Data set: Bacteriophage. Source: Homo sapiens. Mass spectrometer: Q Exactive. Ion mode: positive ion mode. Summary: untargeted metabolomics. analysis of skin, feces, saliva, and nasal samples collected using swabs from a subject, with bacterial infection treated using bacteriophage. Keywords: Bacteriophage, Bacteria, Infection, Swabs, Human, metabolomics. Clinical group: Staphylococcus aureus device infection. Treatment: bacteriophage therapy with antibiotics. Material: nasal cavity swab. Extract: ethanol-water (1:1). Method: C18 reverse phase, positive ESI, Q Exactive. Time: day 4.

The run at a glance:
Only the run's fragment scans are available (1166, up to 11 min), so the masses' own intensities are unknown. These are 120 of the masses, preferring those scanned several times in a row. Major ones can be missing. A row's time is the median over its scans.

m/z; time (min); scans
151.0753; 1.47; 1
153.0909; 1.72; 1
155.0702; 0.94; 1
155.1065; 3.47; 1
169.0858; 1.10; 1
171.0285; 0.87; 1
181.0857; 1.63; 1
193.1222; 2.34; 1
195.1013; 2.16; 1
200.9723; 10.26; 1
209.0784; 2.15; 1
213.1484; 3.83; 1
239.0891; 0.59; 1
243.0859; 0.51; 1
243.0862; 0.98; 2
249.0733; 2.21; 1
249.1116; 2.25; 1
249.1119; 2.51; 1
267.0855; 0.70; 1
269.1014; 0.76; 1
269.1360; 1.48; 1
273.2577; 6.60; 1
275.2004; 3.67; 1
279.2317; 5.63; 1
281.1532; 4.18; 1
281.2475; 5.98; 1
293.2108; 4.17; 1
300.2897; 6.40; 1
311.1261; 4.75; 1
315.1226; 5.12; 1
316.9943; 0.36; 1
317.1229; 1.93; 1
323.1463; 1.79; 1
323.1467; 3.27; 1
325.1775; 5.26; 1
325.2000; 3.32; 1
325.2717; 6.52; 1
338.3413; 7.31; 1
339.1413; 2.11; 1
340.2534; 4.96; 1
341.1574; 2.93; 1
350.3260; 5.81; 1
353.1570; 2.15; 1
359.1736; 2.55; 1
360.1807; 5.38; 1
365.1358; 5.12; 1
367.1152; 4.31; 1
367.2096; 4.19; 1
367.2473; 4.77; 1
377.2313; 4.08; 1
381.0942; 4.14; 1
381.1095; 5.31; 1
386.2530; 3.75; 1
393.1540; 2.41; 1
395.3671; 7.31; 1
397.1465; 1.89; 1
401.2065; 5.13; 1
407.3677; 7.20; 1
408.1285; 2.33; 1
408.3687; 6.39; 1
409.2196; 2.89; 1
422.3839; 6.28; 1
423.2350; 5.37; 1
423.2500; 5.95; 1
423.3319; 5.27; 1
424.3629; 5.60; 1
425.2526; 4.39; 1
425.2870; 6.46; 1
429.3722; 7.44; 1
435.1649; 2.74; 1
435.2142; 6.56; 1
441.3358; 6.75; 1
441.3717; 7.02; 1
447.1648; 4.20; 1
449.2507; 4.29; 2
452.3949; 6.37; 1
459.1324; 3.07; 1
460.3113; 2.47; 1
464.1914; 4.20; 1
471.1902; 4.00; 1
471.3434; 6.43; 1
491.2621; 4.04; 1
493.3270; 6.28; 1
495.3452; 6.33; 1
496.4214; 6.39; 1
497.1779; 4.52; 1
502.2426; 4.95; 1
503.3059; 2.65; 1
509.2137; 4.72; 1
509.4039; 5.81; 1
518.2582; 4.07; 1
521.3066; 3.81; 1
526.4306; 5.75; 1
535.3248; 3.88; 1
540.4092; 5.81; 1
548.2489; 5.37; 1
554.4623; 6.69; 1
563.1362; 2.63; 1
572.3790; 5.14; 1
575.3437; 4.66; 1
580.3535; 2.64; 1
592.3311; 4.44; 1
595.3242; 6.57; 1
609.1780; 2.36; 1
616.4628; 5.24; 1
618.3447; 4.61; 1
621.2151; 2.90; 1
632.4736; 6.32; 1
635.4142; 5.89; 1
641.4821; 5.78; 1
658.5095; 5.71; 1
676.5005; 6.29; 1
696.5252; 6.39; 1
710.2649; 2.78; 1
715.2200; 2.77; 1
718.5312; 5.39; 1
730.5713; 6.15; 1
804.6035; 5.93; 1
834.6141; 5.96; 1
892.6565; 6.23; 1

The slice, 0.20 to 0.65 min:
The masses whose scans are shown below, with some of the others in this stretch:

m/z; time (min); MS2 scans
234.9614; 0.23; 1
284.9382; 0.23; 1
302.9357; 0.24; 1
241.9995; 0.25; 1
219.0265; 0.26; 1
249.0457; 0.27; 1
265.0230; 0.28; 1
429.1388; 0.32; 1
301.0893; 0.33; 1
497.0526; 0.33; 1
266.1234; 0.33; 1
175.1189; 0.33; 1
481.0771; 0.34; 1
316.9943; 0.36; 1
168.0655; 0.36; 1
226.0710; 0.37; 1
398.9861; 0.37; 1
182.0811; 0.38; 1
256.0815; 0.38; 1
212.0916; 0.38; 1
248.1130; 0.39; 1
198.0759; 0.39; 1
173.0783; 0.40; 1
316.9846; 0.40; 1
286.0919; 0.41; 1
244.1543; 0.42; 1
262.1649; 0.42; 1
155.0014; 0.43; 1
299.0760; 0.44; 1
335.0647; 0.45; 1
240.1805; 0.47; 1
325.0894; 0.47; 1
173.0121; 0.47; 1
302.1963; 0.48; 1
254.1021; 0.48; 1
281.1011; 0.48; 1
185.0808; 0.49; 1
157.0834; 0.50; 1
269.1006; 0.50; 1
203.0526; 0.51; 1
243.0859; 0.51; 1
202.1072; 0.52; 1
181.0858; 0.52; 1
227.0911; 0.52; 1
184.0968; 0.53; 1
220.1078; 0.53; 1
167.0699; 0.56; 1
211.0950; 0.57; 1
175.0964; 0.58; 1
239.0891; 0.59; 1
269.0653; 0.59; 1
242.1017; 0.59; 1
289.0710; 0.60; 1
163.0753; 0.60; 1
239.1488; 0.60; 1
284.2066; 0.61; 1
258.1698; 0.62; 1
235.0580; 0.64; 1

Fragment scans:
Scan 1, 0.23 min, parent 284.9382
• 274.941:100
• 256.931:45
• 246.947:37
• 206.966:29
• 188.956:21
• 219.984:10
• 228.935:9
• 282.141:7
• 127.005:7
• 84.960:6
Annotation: Likely inorganic or metal-containing ion. Estimated probability 0.80.

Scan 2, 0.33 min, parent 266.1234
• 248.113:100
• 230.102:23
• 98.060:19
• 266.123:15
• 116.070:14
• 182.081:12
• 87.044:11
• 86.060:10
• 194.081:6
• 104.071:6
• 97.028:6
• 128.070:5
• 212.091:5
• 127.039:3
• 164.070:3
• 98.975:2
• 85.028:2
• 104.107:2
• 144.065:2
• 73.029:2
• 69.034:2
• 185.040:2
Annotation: Level 3: related to the [M+H]+ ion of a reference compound, O=CC(NCC(O)CO)C(O)C(O)C(O)CO, with +C (+12.0000 Da). Likely C10H19NO7, observed as [M+H]+. Treat the relationship as a lead only.
Peak formulas, by exact mass: 85.028: C4H5O2+ | 86.060: C4H8NO+ | 97.028: C5H5O2+ | 98.060: C5H8NO+ | 104.071: C4H10NO2+ | 116.070: C5H10NO2+ | 127.039: C6H7O3+ | 128.070: C6H10NO2+ | 144.065: C6H10NO3+ | 164.070: C9H10NO2+ | 182.081: C9H12NO3+ | 194.081: C10H12NO3+ | 212.091: C10H14NO4+ (loss of 3 H2O) | 230.102: C10H16NO5+ (loss of 2 H2O) | 248.113: C10H18NO6+ (loss of H2O) | 266.123: C10H20NO7+ (precursor)

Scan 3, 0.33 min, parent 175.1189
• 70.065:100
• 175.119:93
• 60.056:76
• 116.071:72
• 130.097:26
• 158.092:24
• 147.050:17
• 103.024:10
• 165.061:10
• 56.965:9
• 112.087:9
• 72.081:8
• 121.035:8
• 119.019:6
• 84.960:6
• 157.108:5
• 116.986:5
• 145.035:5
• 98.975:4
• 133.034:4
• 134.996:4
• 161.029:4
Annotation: Tentative: Arginine (C6H14N4O2, [M+H]+), N=C(N)NCCCC(N)C(=O)O, or a close isomer. (Carboxylic acids and derivatives).
Peak formulas, by exact mass: 70.065: C4H8N+ | 72.081: C4H10N+ | 112.087: C5H10N3+ (loss of CH5NO2) | 116.071: C5H10NO2+ (loss of CH5N3) | 130.097: C5H12N3O+ (loss of CH3NO) | 157.108: C6H13N4O+ (loss of H2O) | 158.092: C6H12N3O2+ (loss of NH3) | 175.119: C6H15N4O2+ (precursor)

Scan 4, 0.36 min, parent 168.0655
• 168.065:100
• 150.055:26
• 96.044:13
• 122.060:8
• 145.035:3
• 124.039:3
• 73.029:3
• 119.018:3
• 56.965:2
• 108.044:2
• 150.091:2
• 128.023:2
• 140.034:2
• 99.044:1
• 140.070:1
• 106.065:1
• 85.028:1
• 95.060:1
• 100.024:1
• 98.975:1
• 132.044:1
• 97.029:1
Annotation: The ion is C8H10NO3+. Estimated probability 0.98.
Peak formulas, by exact mass: 73.029: C3H5O2+ (loss of C5H5NO) | 85.028: C4H5O2+ (loss of C4H5NO) | 96.044: C5H6NO+ (loss of C3H4O2) | 97.029: C5H5O2+ (loss of C3H5NO) | 99.044: C5H7O2+ (loss of C3H3NO) | 106.065: C7H8N+ (loss of CH2O3) | 108.044: C6H6NO+ (loss of C2H4O2) | 122.060: C7H8NO+ (loss of CH2O2) | 124.039: C6H6NO2+ (loss of C2H4O) | 132.044: C8H6NO+ (loss of 2 H2O) | 140.034: C6H6NO3+ (loss of C2H4) | 140.070: C7H10NO2+ (loss of CO) | 150.055: C8H8NO2+ (loss of H2O) | 168.065: C8H10NO3+ (precursor)

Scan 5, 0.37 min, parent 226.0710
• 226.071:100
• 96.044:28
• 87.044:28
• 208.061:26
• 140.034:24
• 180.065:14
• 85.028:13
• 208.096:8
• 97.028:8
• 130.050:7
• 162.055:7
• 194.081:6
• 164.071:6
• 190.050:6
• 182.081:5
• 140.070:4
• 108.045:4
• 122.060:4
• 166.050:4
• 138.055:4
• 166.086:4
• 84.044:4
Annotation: The ion is C10H12NO5+. Estimated probability 1.00.
Peak formulas, by exact mass: 84.044: C4H6NO+ | 85.028: C4H5O2+ | 87.044: C4H7O2+ | 96.044: C5H6NO+ | 97.028: C5H5O2+ | 108.045: C6H6NO+ | 122.060: C7H8NO+ | 130.050: C5H8NO3+ (loss of C5H4O2) | 138.055: C7H8NO2+ (loss of C3H4O3) | 140.034: C6H6NO3+ (loss of C4H6O2) | 140.070: C7H10NO2+ (loss of C3H2O3) | 162.055: C9H8NO2+ (loss of CH2O2 + H2O) | 164.071: C9H10NO2+ (loss of CH2O3) | 166.050: C8H8NO3+ (loss of C2H4O2) | 180.065: C9H10NO3+ (loss of CH2O2) | 182.081: C9H12NO3+ (loss of CO2) | 190.050: C10H8NO3+ (loss of 2 H2O) | 208.061: C10H10NO4+ (loss of H2O) | 226.071: C10H12NO5+ (precursor)

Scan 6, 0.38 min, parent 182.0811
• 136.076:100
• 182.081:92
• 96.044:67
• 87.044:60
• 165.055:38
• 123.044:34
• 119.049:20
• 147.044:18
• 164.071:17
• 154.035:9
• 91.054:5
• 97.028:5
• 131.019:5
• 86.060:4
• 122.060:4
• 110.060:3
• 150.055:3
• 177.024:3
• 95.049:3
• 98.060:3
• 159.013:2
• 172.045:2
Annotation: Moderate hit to Tyrosine, NC(Cc1ccc(O)cc1)C(=O)O; C9H11NO3 as [M+H]+. The formula is firmer than the structure. Compound class: Carboxylic acids and derivatives.
Peak formulas, by exact mass: 91.054: C7H7+ (loss of C2H5NO3) | 95.049: C6H7O+ (loss of C3H5NO2) | 119.049: C8H7O+ (loss of CH5NO2) | 123.044: C7H7O2+ (loss of C2H5NO) | 136.076: C8H10NO+ (loss of CH2O2) | 147.044: C9H7O2+ (loss of H2O + NH3) | 165.055: C9H9O3+ (loss of NH3) | 182.081: C9H12NO3+ (precursor)

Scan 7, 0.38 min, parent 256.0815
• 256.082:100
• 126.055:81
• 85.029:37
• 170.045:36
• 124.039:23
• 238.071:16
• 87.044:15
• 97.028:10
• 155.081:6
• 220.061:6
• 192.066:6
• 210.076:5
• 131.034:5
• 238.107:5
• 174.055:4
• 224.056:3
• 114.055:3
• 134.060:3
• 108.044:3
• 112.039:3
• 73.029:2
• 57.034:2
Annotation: C11H14NO6+; most likely C11H13NO6 as [M+H]+. No structure assigned. Estimated probability 0.75.
Peak formulas, by exact mass: 85.029: C4H5O2+ | 87.044: C4H7O2+ | 97.028: C5H5O2+ | 124.039: C6H6NO2+ | 126.055: C6H8NO2+ | 131.034: C5H7O4+ | 170.045: C7H8NO4+ (loss of C4H6O2) | 174.055: C10H8NO2+ | 192.066: C10H10NO3+ (loss of CH2O2 + H2O) | 210.076: C10H12NO4+ (loss of CH2O2) | 220.061: C11H10NO4+ (loss of 2 H2O) | 224.056: C10H10NO5+ (loss of CH4O) | 238.071: C11H12NO5+ (loss of H2O) | 256.082: C11H14NO6+ (precursor)

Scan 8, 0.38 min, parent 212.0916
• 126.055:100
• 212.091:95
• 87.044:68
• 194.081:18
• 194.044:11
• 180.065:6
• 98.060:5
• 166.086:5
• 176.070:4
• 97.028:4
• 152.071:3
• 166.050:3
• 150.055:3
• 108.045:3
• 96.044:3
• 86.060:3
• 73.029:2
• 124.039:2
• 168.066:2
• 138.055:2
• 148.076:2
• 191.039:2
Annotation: The ion is C10H14NO4+. Estimated probability 1.00.
Peak formulas, by exact mass: 87.044: C4H7O2+ | 98.060: C5H8NO+ | 126.055: C6H8NO2+ (loss of C4H6O2) | 166.086: C9H12NO2+ (loss of CH2O2) | 176.070: C10H10NO2+ (loss of 2 H2O) | 180.065: C9H10NO3+ (loss of CH4O) | 194.081: C10H12NO3+ (loss of H2O) | 212.091: C10H14NO4+ (precursor)

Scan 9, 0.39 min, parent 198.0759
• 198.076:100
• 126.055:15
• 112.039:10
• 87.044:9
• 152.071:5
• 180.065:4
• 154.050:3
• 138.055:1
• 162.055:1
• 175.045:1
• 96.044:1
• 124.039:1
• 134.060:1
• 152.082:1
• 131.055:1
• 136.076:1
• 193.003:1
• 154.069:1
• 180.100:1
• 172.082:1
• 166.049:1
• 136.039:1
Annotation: The ion is C9H12NO4+. Estimated probability 0.99.
Peak formulas, by exact mass: 87.044: C4H7O2+ | 96.044: C5H6NO+ | 112.039: C5H6NO2+ (loss of C4H6O2) | 124.039: C6H6NO2+ (loss of C3H6O2) | 126.055: C6H8NO2+ (loss of C3H4O2) | 134.060: C8H8NO+ (loss of CH2O2 + H2O) | 136.039: C7H6NO2+ (loss of C2H6O2) | 136.076: C8H10NO+ (loss of CH2O3) | 138.055: C7H8NO2+ (loss of C2H4O2) | 152.071: C8H10NO2+ (loss of CH2O2) | 154.050: C7H8NO3+ (loss of C2H4O) | 162.055: C9H8NO2+ (loss of 2 H2O) | 180.065: C9H10NO3+ (loss of H2O) | 198.076: C9H12NO4+ (precursor)

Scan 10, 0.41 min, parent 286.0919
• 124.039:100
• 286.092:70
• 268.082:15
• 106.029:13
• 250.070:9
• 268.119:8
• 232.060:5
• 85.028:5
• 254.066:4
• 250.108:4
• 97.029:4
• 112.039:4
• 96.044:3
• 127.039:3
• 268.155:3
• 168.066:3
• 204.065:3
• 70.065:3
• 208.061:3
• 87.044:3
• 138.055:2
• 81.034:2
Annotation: The ion is C12H16NO7+. Estimated probability 1.00.
Structure candidates, most likely first: Buchananine, O=C(OCC1OC(O)C(O)C(O)C1O)c1cccnc1 as [M+H]+ 25% | O=CC(O)C(O)C(O)C(O)COC(=O)c1ccncc1 as [M+H]+ 6% | O=CC(O)C(O)C(O)C(O)COC(=O)c1cccnc1 as [M+H]+ 5% | N-Glucosylnicotinate, O=C(O)c1ccc[n+](C2OC(CO)C(O)C(O)C2O)c1 as [M]+ 3% | none of these 61%
Peak formulas, by exact mass: 85.028: C4H5O2+ | 106.029: C6H4NO+ | 124.039: C6H6NO2+ | 232.060: C12H10NO4+ (loss of 3 H2O) | 250.070: C12H12NO5+ (loss of 2 H2O) | 254.066: C11H12NO6+ (loss of CH4O) | 268.082: C12H14NO6+ (loss of H2O) | 286.092: C12H16NO7+ (precursor)

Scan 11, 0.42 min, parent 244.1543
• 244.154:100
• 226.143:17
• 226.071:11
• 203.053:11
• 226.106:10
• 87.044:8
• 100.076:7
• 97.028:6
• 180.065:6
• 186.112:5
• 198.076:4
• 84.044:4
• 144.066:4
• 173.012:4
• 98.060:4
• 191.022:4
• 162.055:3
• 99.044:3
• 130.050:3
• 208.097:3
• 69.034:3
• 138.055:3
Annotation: Best ion formula, uncertain: C12H22NO4+. Estimated probability 0.83.
Peak formulas, by exact mass: 69.034: C4H5O+ | 84.044: C4H6NO+ | 87.044: C4H7O2+ | 97.028: C5H5O2+ | 98.060: C5H8NO+ | 99.044: C5H7O2+ | 100.076: C5H10NO+ | 130.050: C5H8NO3+ | 186.112: C9H16NO3+ (loss of C3H6O) | 226.143: C12H20NO3+ (loss of H2O) | 244.154: C12H22NO4+ (precursor)

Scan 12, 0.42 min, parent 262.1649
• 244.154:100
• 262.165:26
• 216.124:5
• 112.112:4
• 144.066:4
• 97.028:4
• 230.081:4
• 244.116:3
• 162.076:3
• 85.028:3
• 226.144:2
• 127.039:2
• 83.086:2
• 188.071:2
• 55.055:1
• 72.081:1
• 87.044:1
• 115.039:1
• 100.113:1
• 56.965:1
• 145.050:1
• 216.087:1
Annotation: C12H24NO5+; most likely C12H23NO5 as [M+H]+. No structure assigned. Estimated probability 0.96. Likely class: Organooxygen compounds.
Structure candidates for C12H23NO5 [M+H]+, most likely first: OC1COC(O)(CNC2CCCCC2)C(O)C1O (in silico) 4% | 3-(cyclohexylamino)-6-(hydroxymethyl)oxane-2,4,5-triol, OCC1OC(O)C(NC2CCCCC2)C(O)C1O 4% | OCC1OC(O)(CNC2CCCCC2)C(O)C1O (in silico) 3% | 2-(cyclohexylamino)-6-(hydroxymethyl)oxane-3,4,5-triol, OCC1OC(NC2CCCCC2)C(O)C(O)C1O 3% | 2-(cyclohexylamino)-2-(hydroxymethyl)oxane-3,4,5-triol, OCC1(NC2CCCCC2)OCC(O)C(O)C1O 3% | none of these 83%
Peak formulas, by exact mass: 97.028: C5H5O2+ | 112.112: C7H14N+ | 144.066: C6H10NO3+ | 216.124: C10H18NO4+ (loss of C2H6O) | 244.154: C12H22NO4+ (loss of H2O) | 262.165: C12H24NO5+ (precursor)

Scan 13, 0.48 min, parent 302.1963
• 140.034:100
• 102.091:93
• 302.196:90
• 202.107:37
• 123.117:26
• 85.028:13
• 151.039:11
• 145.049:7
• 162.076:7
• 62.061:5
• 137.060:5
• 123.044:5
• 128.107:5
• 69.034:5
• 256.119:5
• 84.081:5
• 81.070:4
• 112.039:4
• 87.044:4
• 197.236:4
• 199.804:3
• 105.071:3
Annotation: The ion is C15H28NO5+. Estimated probability 0.99.
Structure candidates for C15H27NO5 [M+H]+, most likely first: CC1(C)CC(O)CC(C)(C)N1CCOC(=O)CCC(=O)O 17% | CC1(C)CC(OC(=O)CCC(=O)O)CC(C)(C)N1CCO 5% | none of these 78%
Peak formulas, by exact mass: 62.061: C2H8NO+ | 69.034: C4H5O+ | 81.070: C6H9+ | 84.081: C5H10N+ | 85.028: C4H5O2+ | 102.091: C5H12NO+ | 112.039: C5H6NO2+ | 123.044: C7H7O2+ | 123.117: C9H15+ | 128.107: C7H14NO+ | 137.060: C8H9O2+ | 140.034: C6H6NO3+ | 145.049: C6H9O4+ | 151.039: C8H7O3+ | 162.076: C6H12NO4+ | 202.107: C9H16NO4+ | 302.196: C15H28NO5+ (precursor)

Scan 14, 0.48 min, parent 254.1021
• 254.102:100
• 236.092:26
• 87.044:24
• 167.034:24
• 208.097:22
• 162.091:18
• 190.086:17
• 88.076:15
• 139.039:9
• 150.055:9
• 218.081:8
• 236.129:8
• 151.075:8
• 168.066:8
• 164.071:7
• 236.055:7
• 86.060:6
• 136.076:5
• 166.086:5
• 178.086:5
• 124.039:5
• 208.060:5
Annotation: The ion is C12H16NO5+. Estimated probability 0.99.
Structure candidates for C12H15NO5 [M+H]+, most likely first: O=C(O)CCCN1C(=O)C2C3CCC(O3)C2C1=O 11% | none of these 89%
Peak formulas, by exact mass: 86.060: C4H8NO+ | 87.044: C4H7O2+ | 88.076: C4H10NO+ | 124.039: C6H6NO2+ | 136.076: C8H10NO+ | 139.039: C7H7O3+ | 150.055: C8H8NO2+ | 151.075: C9H11O2+ | 162.091: C10H12NO+ (loss of C2H4O4) | 164.071: C9H10NO2+ (loss of C3H6O3) | 166.086: C9H12NO2+ (loss of C3H4O3) | 167.034: C8H7O4+ (loss of C4H9NO) | 168.066: C8H10NO3+ (loss of C4H6O2) | 178.086: C10H12NO2+ (loss of C2H4O3) | 190.086: C11H12NO2+ (loss of CH2O2 + H2O) | 208.060: C10H10NO4+ (loss of C2H6O) | 208.097: C11H14NO3+ (loss of CH2O2) | 218.081: C12H12NO3+ (loss of 2 H2O) | 236.092: C12H14NO4+ (loss of H2O) | 254.102: C12H16NO5+ (precursor)

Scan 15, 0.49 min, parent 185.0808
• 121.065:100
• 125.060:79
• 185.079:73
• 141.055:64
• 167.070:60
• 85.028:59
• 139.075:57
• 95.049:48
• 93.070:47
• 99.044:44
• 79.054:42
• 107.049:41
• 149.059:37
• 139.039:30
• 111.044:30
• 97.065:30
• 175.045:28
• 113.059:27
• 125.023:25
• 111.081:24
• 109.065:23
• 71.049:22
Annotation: Ion C9H13O4+; neutral C9H12O4, RDBE 4; structure open.
Peak formulas, by exact mass: 71.049: C4H7O+ | 79.054: C6H7+ | 85.028: C4H5O2+ | 93.070: C7H9+ (loss of C2H4O4) | 95.049: C6H7O+ (loss of C3H6O3) | 97.065: C6H9O+ (loss of C3H4O3) | 99.044: C5H7O2+ (loss of C4H6O2) | 107.049: C7H7O+ (loss of C2H6O3) | 109.065: C7H9O+ (loss of C2H4O3) | 111.044: C6H7O2+ (loss of C3H6O2) | 111.081: C7H11O+ (loss of C2H2O3) | 113.059: C6H9O2+ (loss of C3H4O2) | 121.065: C8H9O+ (loss of CH2O2 + H2O) | 125.023: C6H5O3+ (loss of C3H8O) | 125.060: C7H9O2+ (loss of C2H4O2) | 139.039: C7H7O3+ (loss of C2H6O) | 139.075: C8H11O2+ (loss of CH2O2) | 141.055: C7H9O3+ (loss of C2H4O) | 149.059: C9H9O2+ (loss of 2 H2O) | 167.070: C9H11O3+ (loss of H2O) | 185.079: C9H13O4+ (precursor)

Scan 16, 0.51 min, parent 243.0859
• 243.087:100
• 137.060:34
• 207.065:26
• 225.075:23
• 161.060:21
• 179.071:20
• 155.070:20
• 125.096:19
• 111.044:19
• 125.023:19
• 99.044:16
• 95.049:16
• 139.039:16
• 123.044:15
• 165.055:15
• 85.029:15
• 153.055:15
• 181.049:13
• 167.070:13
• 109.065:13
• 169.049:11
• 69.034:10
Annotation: Level 4: C11H14O6 | [M+H]+.
Peak formulas, by exact mass: 69.034: C4H5O+ | 85.029: C4H5O2+ | 95.049: C6H7O+ | 99.044: C5H7O2+ | 109.065: C7H9O+ | 111.044: C6H7O2+ | 123.044: C7H7O2+ | 125.023: C6H5O3+ | 125.096: C8H13O+ | 137.060: C8H9O2+ | 139.039: C7H7O3+ | 153.055: C8H9O3+ (loss of C3H6O3) | 155.070: C8H11O3+ (loss of C3H4O3) | 161.060: C10H9O2+ | 165.055: C9H9O3+ (loss of C2H6O3) | 167.070: C9H11O3+ (loss of C2H4O3) | 169.049: C8H9O4+ (loss of C3H6O2) | 179.071: C10H11O3+ (loss of CH2O2 + H2O) | 181.049: C9H9O4+ (loss of C2H6O2) | 207.065: C11H11O4+ (loss of 2 H2O) | 225.075: C11H13O5+ (loss of H2O) | 243.087: C11H15O6+ (precursor)

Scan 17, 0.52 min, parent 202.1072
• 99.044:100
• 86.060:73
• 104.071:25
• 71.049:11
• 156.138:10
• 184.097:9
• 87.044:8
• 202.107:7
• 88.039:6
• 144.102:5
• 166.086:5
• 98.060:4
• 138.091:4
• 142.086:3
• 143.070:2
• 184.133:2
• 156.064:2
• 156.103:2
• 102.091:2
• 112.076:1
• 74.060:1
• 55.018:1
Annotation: The ion is C9H16NO4+. Estimated probability 1.00. Likely class: Carboxylic acids and derivatives.
Peak formulas, by exact mass: 71.049: C4H7O+ | 86.060: C4H8NO+ | 87.044: C4H7O2+ | 88.039: C3H6NO2+ | 98.060: C5H8NO+ | 99.044: C5H7O2+ | 104.071: C4H10NO2+ (loss of C5H6O2) | 144.102: C7H14NO2+ (loss of C2H2O2) | 166.086: C9H12NO2+ (loss of 2 H2O) | 184.097: C9H14NO3+ (loss of H2O) | 202.107: C9H16NO4+ (precursor)

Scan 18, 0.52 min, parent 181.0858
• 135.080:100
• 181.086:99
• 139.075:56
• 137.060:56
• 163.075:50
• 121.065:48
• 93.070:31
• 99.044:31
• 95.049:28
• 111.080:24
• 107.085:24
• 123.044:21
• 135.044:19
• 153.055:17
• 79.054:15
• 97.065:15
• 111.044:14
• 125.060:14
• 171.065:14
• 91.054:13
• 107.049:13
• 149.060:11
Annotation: The ion is C10H13O3+. Estimated probability 0.99.
Peak formulas, by exact mass: 79.054: C6H7+ | 91.054: C7H7+ (loss of C3H6O3) | 93.070: C7H9+ (loss of C3H4O3) | 95.049: C6H7O+ (loss of C4H6O2) | 97.065: C6H9O+ (loss of C4H4O2) | 99.044: C5H7O2+ (loss of C5H6O) | 107.049: C7H7O+ (loss of C3H6O2) | 107.085: C8H11+ (loss of C2H2O3) | 111.044: C6H7O2+ (loss of C4H6O) | 111.080: C7H11O+ (loss of C3H2O2) | 121.065: C8H9O+ (loss of C2H4O2) | 123.044: C7H7O2+ (loss of C3H6O) | 125.060: C7H9O2+ (loss of C3H4O) | 135.044: C8H7O2+ (loss of C2H6O) | 135.080: C9H11O+ (loss of CH2O2) | 137.060: C8H9O2+ (loss of C2H4O) | 139.075: C8H11O2+ (loss of C2H2O) | 149.060: C9H9O2+ (loss of CH4O) | 153.055: C8H9O3+ (loss of C2H4) | 163.075: C10H11O2+ (loss of H2O) | 181.086: C10H13O3+ (precursor)

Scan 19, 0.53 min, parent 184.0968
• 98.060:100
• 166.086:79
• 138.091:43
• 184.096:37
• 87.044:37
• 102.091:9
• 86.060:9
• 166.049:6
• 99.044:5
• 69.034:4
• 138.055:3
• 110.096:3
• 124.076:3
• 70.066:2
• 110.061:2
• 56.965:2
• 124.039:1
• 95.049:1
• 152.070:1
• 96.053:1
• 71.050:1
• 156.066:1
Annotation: The ion is C9H14NO3+. Estimated probability 1.00.
Structure candidates, most likely first: 4-(4-oxopentanoylamino)butanoic acid, CC(=O)CCC(=O)NCCCC(=O)O as [M+H-H2O]+ 31% | 4-(pent-4-ynoylamino)butanoic acid, C#CCCC(=O)NCCCC(=O)O as [M+H]+ 6% | none of these 63%
Peak formulas, by exact mass: 69.034: C4H5O+ | 86.060: C4H8NO+ (loss of C5H6O2) | 87.044: C4H7O2+ (loss of C5H7NO) | 98.060: C5H8NO+ (loss of C4H6O2) | 99.044: C5H7O2+ (loss of C4H7NO) | 102.091: C5H12NO+ (loss of C4H2O2) | 138.091: C8H12NO+ (loss of CH2O2) | 166.086: C9H12NO2+ (loss of H2O) | 184.096: C9H14NO3+ (precursor)

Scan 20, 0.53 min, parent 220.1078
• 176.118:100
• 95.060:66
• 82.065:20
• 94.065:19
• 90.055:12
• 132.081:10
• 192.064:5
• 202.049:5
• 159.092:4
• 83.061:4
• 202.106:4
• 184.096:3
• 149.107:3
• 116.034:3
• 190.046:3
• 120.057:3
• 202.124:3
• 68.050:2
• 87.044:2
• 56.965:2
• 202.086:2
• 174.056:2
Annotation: C11H14N3O2+; most likely C11H13N3O2 as [M+H]+. No structure assigned. Estimated probability 0.95.
Peak formulas, by exact mass: 82.065: C5H8N+ | 90.055: C3H8NO2+ | 94.065: C6H8N+ | 95.060: C5H7N2+ | 132.081: C9H10N+ (loss of C2H4N2O2) | 176.118: C10H14N3+ (loss of CO2)

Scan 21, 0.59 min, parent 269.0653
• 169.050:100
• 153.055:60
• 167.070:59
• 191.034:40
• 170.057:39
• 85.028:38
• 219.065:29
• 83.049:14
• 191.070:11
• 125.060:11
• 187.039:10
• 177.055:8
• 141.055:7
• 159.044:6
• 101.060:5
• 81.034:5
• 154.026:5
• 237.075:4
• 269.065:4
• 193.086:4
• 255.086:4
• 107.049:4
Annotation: Best ion formula, uncertain: C12H13O7+. Another ion of the same compound would help confirm this. Estimated probability 0.61.
Peak formulas, by exact mass: 81.034: C5H5O+ | 83.049: C5H7O+ | 85.028: C4H5O2+ | 101.060: C5H9O2+ | 125.060: C7H9O2+ | 141.055: C7H9O3+ | 153.055: C8H9O3+ | 159.044: C10H7O2+ | 167.070: C9H11O3+ | 169.050: C8H9O4+ | 170.057: C8H10O4+• | 177.055: C10H9O3+ (loss of C2H4O4) | 187.039: C11H7O3+ | 191.034: C10H7O4+ (loss of C2H6O3) | 191.070: C11H11O3+ (loss of CH2O4) | 269.065: C12H13O7+ (precursor)

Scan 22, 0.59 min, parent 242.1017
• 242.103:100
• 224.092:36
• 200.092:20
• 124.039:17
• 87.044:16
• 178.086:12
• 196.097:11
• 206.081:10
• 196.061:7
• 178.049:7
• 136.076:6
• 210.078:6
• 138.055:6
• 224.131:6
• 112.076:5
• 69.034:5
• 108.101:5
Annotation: The ion is C11H16NO5+. Estimated probability 0.91.
Peak formulas, by exact mass: 69.034: C4H5O+ | 87.044: C4H7O2+ | 112.076: C6H10NO+ | 124.039: C6H6NO2+ | 136.076: C8H10NO+ | 138.055: C7H8NO2+ | 178.049: C9H8NO3+ | 178.086: C10H12NO2+ (loss of CH2O2 + H2O) | 196.061: C9H10NO4+ (loss of C2H6O) | 196.097: C10H14NO3+ (loss of CH2O2) | 200.092: C9H14NO4+ (loss of C2H2O) | 206.081: C11H12NO3+ (loss of 2 H2O) | 224.092: C11H14NO4+ (loss of H2O) | 242.103: C11H16NO5+ (precursor)

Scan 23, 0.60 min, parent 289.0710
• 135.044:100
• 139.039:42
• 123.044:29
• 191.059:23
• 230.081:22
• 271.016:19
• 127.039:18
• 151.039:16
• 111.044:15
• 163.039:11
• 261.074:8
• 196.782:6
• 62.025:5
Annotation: C15H13O6+; most likely C15H12O6 as [M+H]+. No structure assigned. Estimated probability 0.94.
Structure candidates for C15H12O6 [M+H]+, most likely first: 2-(3,4-dihydroxyphenyl)-2H-chromene-3,5,7-triol, OC1=Cc2c(O)cc(O)cc2OC1c1ccc(O)c(O)c1 12% | Oc1ccc2c(c1)OC1c3c(O)cc(O)cc3OC2C1O 6% | 2-(2,6-dihydroxyphenyl)-5,7-dihydroxy-4H-chromen-3-one, O=C1Cc2c(O)cc(O)cc2OC1c1c(O)cccc1O 5% | none of these 77%
Peak formulas, by exact mass: 111.044: C6H7O2+ | 123.044: C7H7O2+ | 127.039: C6H7O3+ | 135.044: C8H7O2+ | 139.039: C7H7O3+ | 151.039: C8H7O3+ | 163.039: C9H7O3+

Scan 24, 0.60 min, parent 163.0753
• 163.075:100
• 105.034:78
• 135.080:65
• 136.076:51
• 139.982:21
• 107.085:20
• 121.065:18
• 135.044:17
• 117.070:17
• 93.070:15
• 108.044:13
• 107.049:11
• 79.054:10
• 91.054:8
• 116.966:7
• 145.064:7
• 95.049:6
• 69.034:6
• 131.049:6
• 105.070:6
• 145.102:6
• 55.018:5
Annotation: The ion is C10H11O2+. Estimated probability 1.00.
Structure candidates for C10H10O2 [M+H]+, most likely first: 3,6-Dimethyl-2(3H)-benzofuranone, Cc1ccc2c(c1)OC(=O)C2C 14% | none of these 86%
Peak formulas, by exact mass: 55.018: C3H3O+ | 69.034: C4H5O+ (loss of C6H6O) | 79.054: C6H7+ (loss of C4H4O2) | 91.054: C7H7+ (loss of C3H4O2) | 93.070: C7H9+ (loss of C3H2O2) | 95.049: C6H7O+ (loss of C4H4O) | 105.034: C7H5O+ (loss of C3H6O) | 105.070: C8H9+ (loss of C2H2O2) | 107.049: C7H7O+ (loss of C3H4O) | 107.085: C8H11+ (loss of C2O2) | 117.070: C9H9+ (loss of CH2O2) | 121.065: C8H9O+ (loss of C2H2O) | 131.049: C9H7O+ (loss of CH4O) | 135.044: C8H7O2+ (loss of C2H4) | 135.080: C9H11O+ (loss of CO) | 145.064: C10H9O+ (loss of H2O) | 163.075: C10H11O2+ (precursor)

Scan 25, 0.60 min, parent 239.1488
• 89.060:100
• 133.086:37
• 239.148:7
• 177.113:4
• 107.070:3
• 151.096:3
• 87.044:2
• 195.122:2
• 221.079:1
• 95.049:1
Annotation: The ion is C10H23O6+. Estimated probability 1.00. Likely class: Organooxygen compounds. May be an in-source fragment.
Peak formulas, by exact mass: 89.060: C4H9O2+ | 133.086: C6H13O3+ | 239.148: C10H23O6+ (precursor)

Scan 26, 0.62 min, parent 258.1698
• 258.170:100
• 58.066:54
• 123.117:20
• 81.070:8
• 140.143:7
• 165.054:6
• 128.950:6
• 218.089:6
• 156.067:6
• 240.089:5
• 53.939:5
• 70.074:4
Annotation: C13H24NO4+; most likely C13H23NO4 as [M+H]+. No structure assigned. Estimated probability 0.95.
Structure candidates for C13H23NO4 [M+H]+, most likely first: 4-oxo-4-(2,2,6,6-tetramethylpiperidin-4-yl)oxybutanoic acid, CC1(C)CC(OC(=O)CCC(=O)O)CC(C)(C)N1 39% | COC(=O)CC(=O)OC1CC(C)(C)NC(C)(C)C1 7% | none of these 54%
Peak formulas, by exact mass: 58.066: C3H8N+ | 81.070: C6H9+ | 123.117: C9H15+ | 140.143: C9H18N+ | 258.170: C13H24NO4+ (precursor)

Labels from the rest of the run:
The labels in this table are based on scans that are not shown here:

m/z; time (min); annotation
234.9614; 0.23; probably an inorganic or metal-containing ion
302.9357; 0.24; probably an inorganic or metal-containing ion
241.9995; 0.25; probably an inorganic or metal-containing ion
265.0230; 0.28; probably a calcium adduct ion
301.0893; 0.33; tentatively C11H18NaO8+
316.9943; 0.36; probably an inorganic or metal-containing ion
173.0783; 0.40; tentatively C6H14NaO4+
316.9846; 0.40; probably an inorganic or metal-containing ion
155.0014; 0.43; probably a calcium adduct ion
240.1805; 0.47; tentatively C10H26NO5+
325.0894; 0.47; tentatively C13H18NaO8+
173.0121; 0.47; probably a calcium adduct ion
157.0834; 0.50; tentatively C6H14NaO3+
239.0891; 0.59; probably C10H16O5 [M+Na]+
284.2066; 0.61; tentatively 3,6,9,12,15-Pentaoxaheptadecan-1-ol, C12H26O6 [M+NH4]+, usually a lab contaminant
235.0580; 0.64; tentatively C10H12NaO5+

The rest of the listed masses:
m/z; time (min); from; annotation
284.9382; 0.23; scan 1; probably an inorganic or metal-containing ion
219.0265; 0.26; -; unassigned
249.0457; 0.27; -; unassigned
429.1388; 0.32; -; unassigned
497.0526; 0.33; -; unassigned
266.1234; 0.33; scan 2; probably C10H19NO7 [M+H]+
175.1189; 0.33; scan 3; tentatively Arginine or an isomer, C6H14N4O2 [M+H]+
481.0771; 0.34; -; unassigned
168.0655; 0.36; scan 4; C8H10NO3+
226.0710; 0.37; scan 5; C10H12NO5+
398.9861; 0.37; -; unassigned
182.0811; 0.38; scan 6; tentatively Tyrosine or an isomer, C9H11NO3 [M+H]+
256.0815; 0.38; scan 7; probably C11H13NO6 [M+H]+
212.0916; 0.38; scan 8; C10H14NO4+
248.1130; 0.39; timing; probably [M+H-H2O]+ of the molecule that gives 266.1234 (C10H19NO7)
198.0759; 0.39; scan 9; C9H12NO4+
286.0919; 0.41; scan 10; C12H16NO7+
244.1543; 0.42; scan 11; tentatively C12H22NO4+
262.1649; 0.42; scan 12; probably C12H23NO5 [M+H]+
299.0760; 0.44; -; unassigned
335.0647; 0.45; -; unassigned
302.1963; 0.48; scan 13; C15H28NO5+
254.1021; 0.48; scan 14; C12H16NO5+
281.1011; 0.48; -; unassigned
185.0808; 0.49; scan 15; C9H13O4+
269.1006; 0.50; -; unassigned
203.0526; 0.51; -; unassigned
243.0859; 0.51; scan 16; probably C11H14O6 [M+H]+
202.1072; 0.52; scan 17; C9H16NO4+
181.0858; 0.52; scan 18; C10H13O3+
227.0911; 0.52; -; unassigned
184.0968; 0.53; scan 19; C9H14NO3+
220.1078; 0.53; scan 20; probably C11H13N3O2 [M+H]+
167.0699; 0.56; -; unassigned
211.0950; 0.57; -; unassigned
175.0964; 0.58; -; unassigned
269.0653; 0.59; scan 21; tentatively C12H13O7+
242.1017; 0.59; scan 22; C11H16NO5+
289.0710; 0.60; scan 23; probably C15H12O6 [M+H]+
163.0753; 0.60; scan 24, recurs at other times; C10H11O2+ (perhaps background, or a peak's tail)
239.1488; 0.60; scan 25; C10H23O6+
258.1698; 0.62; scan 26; probably C13H23NO4 [M+H]+

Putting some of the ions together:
- At 0.33 min, 2 masses probably come from one molecule, C10H19NO7: 266.1234 [M+H]+ and 248.1130 [M+H-H2O]+.